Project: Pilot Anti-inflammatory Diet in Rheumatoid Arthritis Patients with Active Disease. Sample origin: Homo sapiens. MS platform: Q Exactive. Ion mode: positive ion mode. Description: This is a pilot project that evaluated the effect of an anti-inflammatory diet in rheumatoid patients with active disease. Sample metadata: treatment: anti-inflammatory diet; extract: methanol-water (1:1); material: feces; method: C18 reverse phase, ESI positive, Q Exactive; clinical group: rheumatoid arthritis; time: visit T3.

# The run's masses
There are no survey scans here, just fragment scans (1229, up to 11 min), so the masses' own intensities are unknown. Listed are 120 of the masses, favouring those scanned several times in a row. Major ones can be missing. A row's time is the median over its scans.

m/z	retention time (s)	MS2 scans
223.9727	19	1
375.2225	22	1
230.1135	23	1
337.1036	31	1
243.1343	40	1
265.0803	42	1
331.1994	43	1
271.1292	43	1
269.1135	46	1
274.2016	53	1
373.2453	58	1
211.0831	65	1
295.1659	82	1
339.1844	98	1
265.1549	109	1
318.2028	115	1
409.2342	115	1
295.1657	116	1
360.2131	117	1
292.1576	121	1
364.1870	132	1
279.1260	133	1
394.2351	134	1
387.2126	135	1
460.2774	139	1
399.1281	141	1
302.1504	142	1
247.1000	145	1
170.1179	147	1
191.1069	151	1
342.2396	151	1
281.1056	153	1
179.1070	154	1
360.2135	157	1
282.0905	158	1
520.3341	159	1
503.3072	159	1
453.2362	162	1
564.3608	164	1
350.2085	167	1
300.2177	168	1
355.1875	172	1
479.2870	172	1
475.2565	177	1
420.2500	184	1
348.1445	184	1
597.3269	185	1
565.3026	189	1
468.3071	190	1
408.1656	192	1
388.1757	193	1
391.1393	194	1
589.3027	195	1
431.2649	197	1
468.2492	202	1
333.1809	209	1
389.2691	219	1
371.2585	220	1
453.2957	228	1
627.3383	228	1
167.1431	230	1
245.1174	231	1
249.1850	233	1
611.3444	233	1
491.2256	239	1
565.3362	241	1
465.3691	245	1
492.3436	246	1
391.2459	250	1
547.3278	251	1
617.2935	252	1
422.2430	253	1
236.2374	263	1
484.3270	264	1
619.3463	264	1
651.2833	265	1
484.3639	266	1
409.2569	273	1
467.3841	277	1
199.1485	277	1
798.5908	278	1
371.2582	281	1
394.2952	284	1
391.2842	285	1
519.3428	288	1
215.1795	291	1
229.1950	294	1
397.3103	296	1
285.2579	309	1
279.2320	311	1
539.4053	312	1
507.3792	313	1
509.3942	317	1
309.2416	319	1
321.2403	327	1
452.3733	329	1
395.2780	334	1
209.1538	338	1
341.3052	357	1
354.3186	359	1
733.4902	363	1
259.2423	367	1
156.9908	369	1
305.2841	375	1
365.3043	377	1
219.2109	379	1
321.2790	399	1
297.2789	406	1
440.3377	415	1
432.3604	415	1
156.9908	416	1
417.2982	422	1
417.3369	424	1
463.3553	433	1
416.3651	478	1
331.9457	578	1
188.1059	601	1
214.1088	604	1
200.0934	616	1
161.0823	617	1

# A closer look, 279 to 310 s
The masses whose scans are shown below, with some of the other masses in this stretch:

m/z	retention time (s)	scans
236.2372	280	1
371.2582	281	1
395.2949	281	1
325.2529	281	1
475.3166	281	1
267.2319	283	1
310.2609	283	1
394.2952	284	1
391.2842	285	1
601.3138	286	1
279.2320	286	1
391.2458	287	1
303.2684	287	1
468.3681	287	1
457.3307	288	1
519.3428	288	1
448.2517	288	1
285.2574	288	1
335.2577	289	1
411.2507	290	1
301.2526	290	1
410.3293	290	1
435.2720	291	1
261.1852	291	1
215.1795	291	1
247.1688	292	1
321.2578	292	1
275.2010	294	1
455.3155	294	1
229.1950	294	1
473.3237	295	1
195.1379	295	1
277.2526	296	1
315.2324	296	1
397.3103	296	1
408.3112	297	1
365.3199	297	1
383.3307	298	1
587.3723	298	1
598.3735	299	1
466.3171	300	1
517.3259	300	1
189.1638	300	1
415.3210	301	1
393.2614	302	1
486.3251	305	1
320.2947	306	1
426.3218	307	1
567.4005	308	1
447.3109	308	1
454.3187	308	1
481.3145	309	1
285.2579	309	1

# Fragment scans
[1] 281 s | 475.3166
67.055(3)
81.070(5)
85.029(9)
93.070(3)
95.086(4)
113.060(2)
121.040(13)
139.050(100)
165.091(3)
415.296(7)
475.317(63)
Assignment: Formula candidates: C27H43N2O5+ 0.89. Top candidate: [M+H]+ of C27H42N2O5. If C27H43N2O5+: assigned product ions: 415.296 C25H39N2O3+, 139.050 C6H7N2O2+, 121.040 C6H5N2O+, 85.029 C4H5O2+, 81.070 C6H9+. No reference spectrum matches.

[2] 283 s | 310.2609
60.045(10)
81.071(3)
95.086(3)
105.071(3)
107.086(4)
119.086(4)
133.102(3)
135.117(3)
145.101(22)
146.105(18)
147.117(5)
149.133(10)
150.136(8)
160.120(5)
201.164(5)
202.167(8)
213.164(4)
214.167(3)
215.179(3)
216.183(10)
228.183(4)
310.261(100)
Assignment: By mass alone: 107.086 C8H11+, 105.071 C8H9+, 95.086 C7H11+, 81.071 C6H9+. No formula scored well. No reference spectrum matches.

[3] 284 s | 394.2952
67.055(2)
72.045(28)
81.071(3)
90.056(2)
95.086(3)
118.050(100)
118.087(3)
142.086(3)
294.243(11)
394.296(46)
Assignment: Ion formula probably C23H40NO4+. A better scan would help confirm this. Estimated probability 0.67.
Assigned peaks: 72.045 = C3H6NO+; 118.050 = C4H8NO3+; 294.243 = C18H32NO2+; 394.296 = C23H40NO4+ precursor

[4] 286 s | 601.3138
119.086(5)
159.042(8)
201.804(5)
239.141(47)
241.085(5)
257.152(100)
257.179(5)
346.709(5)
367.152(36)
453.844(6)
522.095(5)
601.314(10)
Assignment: Formula candidates: C30H50O10P+ 0.44; C35H46NaO7+ 0.27; C32H50KO8+ 0.09. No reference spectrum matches.

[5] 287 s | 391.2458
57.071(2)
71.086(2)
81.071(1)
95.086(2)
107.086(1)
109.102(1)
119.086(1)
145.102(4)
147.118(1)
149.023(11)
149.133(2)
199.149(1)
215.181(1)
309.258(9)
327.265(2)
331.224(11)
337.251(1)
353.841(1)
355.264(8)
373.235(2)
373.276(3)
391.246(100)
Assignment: C21H36NaO5+; most likely C21H36O5 as [M+Na]+. No structure assigned. Estimated probability 0.77.
Assigned peaks: 57.071 = C4H9+; 71.086 = C5H11+; 81.071 = C6H9+; 95.086 = C7H11+; 107.086 = C8H11+; 109.102 = C8H13+; 119.086 = C9H11+; 145.102 = C11H13+; 147.118 = C11H15+; 149.023 = C8H5O3+; 149.133 = C11H17+; 199.149 = C15H19+; 215.181 = C16H23+; 331.224 = C19H32NaO3+; 373.235 = C21H34NaO4+; 391.246 = C21H36NaO5+ precursor

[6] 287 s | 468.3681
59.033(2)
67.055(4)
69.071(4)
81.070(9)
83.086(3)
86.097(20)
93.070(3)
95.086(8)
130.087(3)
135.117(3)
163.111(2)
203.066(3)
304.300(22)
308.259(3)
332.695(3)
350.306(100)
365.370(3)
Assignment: Ion formula probably C27H50NO5+. Estimated probability 0.51.
Assigned peaks: 67.055 = C5H7+; 81.070 = C6H9+; 86.097 = C5H12N+; 95.086 = C7H11+; 304.300 = C21H38N+; 350.306 = C22H40NO2+

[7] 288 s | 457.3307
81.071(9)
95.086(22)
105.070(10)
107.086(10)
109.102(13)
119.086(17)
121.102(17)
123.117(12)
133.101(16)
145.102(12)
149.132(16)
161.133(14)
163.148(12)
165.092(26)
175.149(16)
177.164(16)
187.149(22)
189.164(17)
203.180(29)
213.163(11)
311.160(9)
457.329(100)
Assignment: Formula candidates: C29H45O4+ 0.56. If C29H45O4+: peaks explained: 203.180 C15H23+, 189.164 C14H21+, 187.149 C14H19+, 177.164 C13H21+, 175.149 C13H19+, 165.092 C10H13O2+, 163.148 C12H19+, 161.133 C12H17+, 149.132 C11H17+, 145.102 C11H13+, 133.101 C10H13+, 123.117 C9H15+, 121.102 C9H13+, 119.086 C9H11+, 109.102 C8H13+, 107.086 C8H11+, 105.070 C8H9+, 95.086 C7H11+, 81.071 C6H9+. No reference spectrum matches.

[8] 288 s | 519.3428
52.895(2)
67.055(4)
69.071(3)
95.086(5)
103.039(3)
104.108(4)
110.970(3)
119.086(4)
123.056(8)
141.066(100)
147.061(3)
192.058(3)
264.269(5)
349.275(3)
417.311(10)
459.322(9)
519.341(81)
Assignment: Formula candidates: C29H47N2O6+ 0.68. If C29H47N2O6+: fragments: 459.322 C27H43N2O4+, 417.311 C25H41N2O3+, 264.269 C18H34N+, 141.066 C6H9N2O2+, 123.056 C6H7N2O+, 104.108 C5H14NO+, 95.086 C7H11+. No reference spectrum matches.

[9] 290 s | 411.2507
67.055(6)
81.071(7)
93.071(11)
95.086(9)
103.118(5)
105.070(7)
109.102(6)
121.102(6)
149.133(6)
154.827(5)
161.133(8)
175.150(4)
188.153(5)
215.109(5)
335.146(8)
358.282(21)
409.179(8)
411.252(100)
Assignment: C24H36NaO4+; most likely C24H36O4 as [M+Na]+. No structure assigned. Estimated probability 0.79.
Chance of each structure for C24H36O4 [M+Na]+: 3,12-Diketocholanic acid, CC(CCC(=O)O)C1CCC2C3CCC4CC(=O)CCC4(C)C3CC(=O)C12C (0.12); 7alpha-hydroxy-3-oxochol-4-en-24-oate, CC(CCC(=O)O)C1CCC2C3C(O)CC4=CC(=O)CCC4(C)C3CCC12C (0.07); something else (0.81)
Assigned peaks: 67.055 = C5H7+; 81.071 = C6H9+; 93.071 = C7H9+; 95.086 = C7H11+; 105.070 = C8H9+; 109.102 = C8H13+; 121.102 = C9H13+; 149.133 = C11H17+; 161.133 = C12H17+; 175.150 = C13H19+; 411.252 = C24H36NaO4+ precursor

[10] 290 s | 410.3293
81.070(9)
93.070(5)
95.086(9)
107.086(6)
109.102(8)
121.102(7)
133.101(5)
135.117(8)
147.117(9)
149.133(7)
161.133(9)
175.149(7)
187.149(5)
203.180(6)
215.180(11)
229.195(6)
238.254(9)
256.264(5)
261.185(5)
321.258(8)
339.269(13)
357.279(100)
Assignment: By mass alone: 161.133 C12H17+, 149.133 C11H17+, 147.117 C11H15+, 135.117 C10H15+, 121.102 C9H13+, 109.102 C8H13+, 107.086 C8H11+, 95.086 C7H11+, 93.070 C7H9+, 81.070 C6H9+. No formula scored well. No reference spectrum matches.

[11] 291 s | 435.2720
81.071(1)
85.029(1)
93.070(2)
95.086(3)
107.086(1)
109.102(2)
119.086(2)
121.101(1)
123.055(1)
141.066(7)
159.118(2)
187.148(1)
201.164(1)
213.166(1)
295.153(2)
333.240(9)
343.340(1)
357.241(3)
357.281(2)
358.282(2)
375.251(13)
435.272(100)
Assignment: Ion formula probably C23H40NaO6+. Estimated probability 0.76.
Assigned peaks: 81.071 = C6H9+; 85.029 = C4H5O2+; 93.070 = C7H9+; 95.086 = C7H11+; 107.086 = C8H11+; 109.102 = C8H13+; 119.086 = C9H11+; 121.101 = C9H13+; 159.118 = C12H15+; 187.148 = C14H19+; 201.164 = C15H21+; 295.153 = C14H24NaO5+; 357.241 = C21H34NaO3+; 375.251 = C21H36NaO4+; 435.272 = C23H40NaO6+ precursor

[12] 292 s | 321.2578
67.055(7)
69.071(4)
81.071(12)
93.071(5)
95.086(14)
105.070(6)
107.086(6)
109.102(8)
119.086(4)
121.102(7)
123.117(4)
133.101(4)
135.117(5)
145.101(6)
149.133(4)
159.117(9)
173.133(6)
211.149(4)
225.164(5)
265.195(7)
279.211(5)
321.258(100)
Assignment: Ion formula probably C24H33+. Estimated probability 0.56.
Assigned peaks: 67.055 = C5H7+; 69.071 = C5H9+; 81.071 = C6H9+; 93.071 = C7H9+; 95.086 = C7H11+; 105.070 = C8H9+; 107.086 = C8H11+; 109.102 = C8H13+; 119.086 = C9H11+; 121.102 = C9H13+; 123.117 = C9H15+; 133.101 = C10H13+; 135.117 = C10H15+; 145.101 = C11H13+; 149.133 = C11H17+; 159.117 = C12H15+; 173.133 = C13H17+; 211.149 = C16H19+; 225.164 = C17H21+; 265.195 = C20H25+; 279.211 = C21H27+; 321.258 = C24H33+ precursor

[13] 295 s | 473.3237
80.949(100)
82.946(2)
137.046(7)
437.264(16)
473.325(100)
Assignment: Ion formula probably C27H46NaO5+. Another ion of the same compound would help confirm this. Some main peaks are unassigned, so the spectrum may be mixed.

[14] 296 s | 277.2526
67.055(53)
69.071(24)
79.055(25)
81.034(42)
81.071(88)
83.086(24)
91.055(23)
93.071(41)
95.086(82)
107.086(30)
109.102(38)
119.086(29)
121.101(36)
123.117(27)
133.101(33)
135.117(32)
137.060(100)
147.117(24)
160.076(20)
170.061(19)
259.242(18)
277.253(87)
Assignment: Composition C19H33O+; not identified further. Estimated probability 1.00.
Chance of each structure for C19H32O [M+H]+: 5alpha-Androstan-3beta-ol, CC12CCCC1C1CCC3CC(O)CCC3(C)C1CC2 (0.11); something else (0.89)
Assigned peaks: 67.055 = C5H7+; 69.071 = C5H9+; 79.055 = C6H7+; 81.034 = C5H5O+; 81.071 = C6H9+; 83.086 = C6H11+; 91.055 = C7H7+; 93.071 = C7H9+; 95.086 = C7H11+; 107.086 = C8H11+; 109.102 = C8H13+; 119.086 = C9H11+; 121.101 = C9H13+; 123.117 = C9H15+; 133.101 = C10H13+; 135.117 = C10H15+; 147.117 = C11H15+; 259.242 = C19H31+; 277.253 = C19H33O+ precursor

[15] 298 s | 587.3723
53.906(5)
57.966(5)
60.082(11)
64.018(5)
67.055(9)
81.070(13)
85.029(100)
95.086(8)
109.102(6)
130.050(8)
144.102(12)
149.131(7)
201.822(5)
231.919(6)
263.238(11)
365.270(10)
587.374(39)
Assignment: By mass alone: 144.102 C7H14NO2+, 130.050 C5H8NO3+, 109.102 C8H13+, 95.086 C7H11+, 85.029 C4H5O2+, 81.070 C6H9+, 67.055 C5H7+, 60.082 C3H10N+. Commonly read as 85.029 (the acylcarnitine marker), though other structures fit. No formula scored well. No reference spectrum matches.

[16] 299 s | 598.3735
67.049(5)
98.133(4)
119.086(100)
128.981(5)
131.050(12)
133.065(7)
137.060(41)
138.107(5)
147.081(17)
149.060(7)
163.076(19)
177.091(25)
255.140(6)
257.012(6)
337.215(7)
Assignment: Formula candidates: C35H52NO7+ 0.51; C28H57NO10P+ 0.14. If C35H52NO7+: assigned product ions: 255.140 C17H19O2+, 177.091 C11H13O2+, 163.076 C10H11O2+, 149.060 C9H9O2+, 147.081 C10H11O+, 137.060 C8H9O2+, 133.065 C9H9O+, 131.050 C9H7O+, 119.086 C9H11+. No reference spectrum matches.

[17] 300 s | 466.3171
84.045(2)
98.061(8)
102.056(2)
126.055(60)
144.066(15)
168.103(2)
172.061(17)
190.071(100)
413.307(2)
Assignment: Formula candidates: C26H44NO6+ 0.88. If C26H44NO6+: assigned ions: 190.071 C7H12NO5+, 172.061 C7H10NO4+, 144.066 C6H10NO3+, 126.055 C6H8NO2+, 98.061 C5H8NO+. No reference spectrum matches.

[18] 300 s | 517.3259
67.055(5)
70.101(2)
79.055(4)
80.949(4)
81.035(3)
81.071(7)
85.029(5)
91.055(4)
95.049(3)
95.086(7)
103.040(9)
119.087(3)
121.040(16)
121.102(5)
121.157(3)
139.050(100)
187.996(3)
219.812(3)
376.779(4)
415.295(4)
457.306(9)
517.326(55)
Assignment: By mass alone: 139.050 C6H7N2O2+, 103.040 C4H7O3+, 95.086 C7H11+, 85.029 C4H5O2+, 81.071 C6H9+. No formula scored well. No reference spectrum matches.

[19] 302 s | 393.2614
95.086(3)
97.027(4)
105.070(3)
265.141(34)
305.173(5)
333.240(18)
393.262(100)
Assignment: C21H38NaO5+; most likely C21H38O5 as [M+Na]+. No structure assigned. Estimated probability 0.73.
Chance of each structure for C21H38O5 [M+Na]+: 1,4r-diacetoxy-2r-hydroxy-n-heptadeca-16-ene, C=CCCCCCCCCCCCC(CC(O)COC(C)=O)OC(C)=O (0.08); 1,2r-diacetoxy-4r-hydroxy-n-heptadeca-16-ene, C=CCCCCCCCCCCCC(O)CC(COC(C)=O)OC(C)=O (0.05); CCCCCCC(CC1OC1CCCCCCCC(=O)OC)OC(C)=O (0.04); something else (0.83)
Assigned peaks: 95.086 = C7H11+; 97.027 = C3H6NaO2+; 105.070 = C8H9+; 265.141 = C13H22NaO4+; 305.173 = C16H26NaO4+; 333.240 = C19H34NaO3+; 393.262 = C21H38NaO5+ precursor

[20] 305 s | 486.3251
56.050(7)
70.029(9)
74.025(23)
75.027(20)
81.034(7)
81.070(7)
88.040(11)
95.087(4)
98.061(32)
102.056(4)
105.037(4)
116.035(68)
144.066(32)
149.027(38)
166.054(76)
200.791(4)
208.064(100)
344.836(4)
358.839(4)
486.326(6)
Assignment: Formula candidates: C26H48NO5S+ 0.72. If C26H48NO5S+: peaks explained: 208.064 C7H14NO4S+, 166.054 C5H12NO3S+, 149.027 C5H9O3S+, 144.066 C6H10NO3+, 116.035 C4H6NO3+, 98.061 C5H8NO+, 95.087 C7H11+, 88.040 C3H6NO2+, 81.070 C6H9+, 81.034 C5H5O+, 75.027 C3H7S+, 74.025 C2H4NO2+, 70.029 C3H4NO+, 56.050 C3H6N+. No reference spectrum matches.

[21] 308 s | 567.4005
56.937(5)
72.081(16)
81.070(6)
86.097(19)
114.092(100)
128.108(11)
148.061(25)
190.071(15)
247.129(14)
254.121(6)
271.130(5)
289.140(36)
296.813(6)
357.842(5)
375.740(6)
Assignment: Formula candidates: C31H55N2O7+ 0.68. If C31H55N2O7+: fragment formulas: 289.140 C12H21N2O6+, 271.130 C12H19N2O5+, 247.129 C10H19N2O5+, 190.071 C7H12NO5+, 148.061 C5H10NO4+, 128.108 C7H14NO+, 114.092 C6H12NO+, 86.097 C5H12N+, 81.070 C6H9+, 72.081 C4H10N+. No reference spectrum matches.

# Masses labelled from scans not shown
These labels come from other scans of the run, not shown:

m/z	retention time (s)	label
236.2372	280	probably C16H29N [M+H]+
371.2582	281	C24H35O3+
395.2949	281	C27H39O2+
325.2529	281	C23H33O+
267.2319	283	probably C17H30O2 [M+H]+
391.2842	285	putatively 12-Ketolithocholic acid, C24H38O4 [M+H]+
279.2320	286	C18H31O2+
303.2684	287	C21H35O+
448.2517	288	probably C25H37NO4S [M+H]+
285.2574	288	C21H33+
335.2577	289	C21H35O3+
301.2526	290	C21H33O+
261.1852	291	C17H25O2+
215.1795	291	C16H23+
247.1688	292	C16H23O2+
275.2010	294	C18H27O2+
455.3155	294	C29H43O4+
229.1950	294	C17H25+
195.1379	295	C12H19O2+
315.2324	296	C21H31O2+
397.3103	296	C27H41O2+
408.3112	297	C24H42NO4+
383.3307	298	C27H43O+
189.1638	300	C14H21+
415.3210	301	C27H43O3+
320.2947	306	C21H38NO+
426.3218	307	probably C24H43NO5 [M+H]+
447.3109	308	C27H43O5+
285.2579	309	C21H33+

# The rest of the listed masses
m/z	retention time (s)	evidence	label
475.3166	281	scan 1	unassigned
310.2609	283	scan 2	unassigned
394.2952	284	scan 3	tentatively C23H40NO4+
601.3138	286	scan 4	unassigned
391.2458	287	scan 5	probably C21H36O5 [M+Na]+
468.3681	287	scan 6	tentatively C27H50NO5+
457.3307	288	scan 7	unassigned
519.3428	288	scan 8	unassigned
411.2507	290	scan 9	probably C24H36O4 [M+Na]+
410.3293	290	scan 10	unassigned
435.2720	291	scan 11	tentatively C23H40NaO6+
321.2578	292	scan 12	tentatively C24H33+
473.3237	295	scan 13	tentatively C27H46NaO5+ (the spectrum may be mixed)
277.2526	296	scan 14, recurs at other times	C19H33O+ (perhaps background, or a peak's tail)
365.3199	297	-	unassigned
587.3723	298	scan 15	unassigned
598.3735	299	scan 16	unassigned
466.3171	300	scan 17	unassigned
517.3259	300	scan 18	unassigned
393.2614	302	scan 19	probably C21H38O5 [M+Na]+
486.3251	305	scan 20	unassigned
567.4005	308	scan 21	unassigned
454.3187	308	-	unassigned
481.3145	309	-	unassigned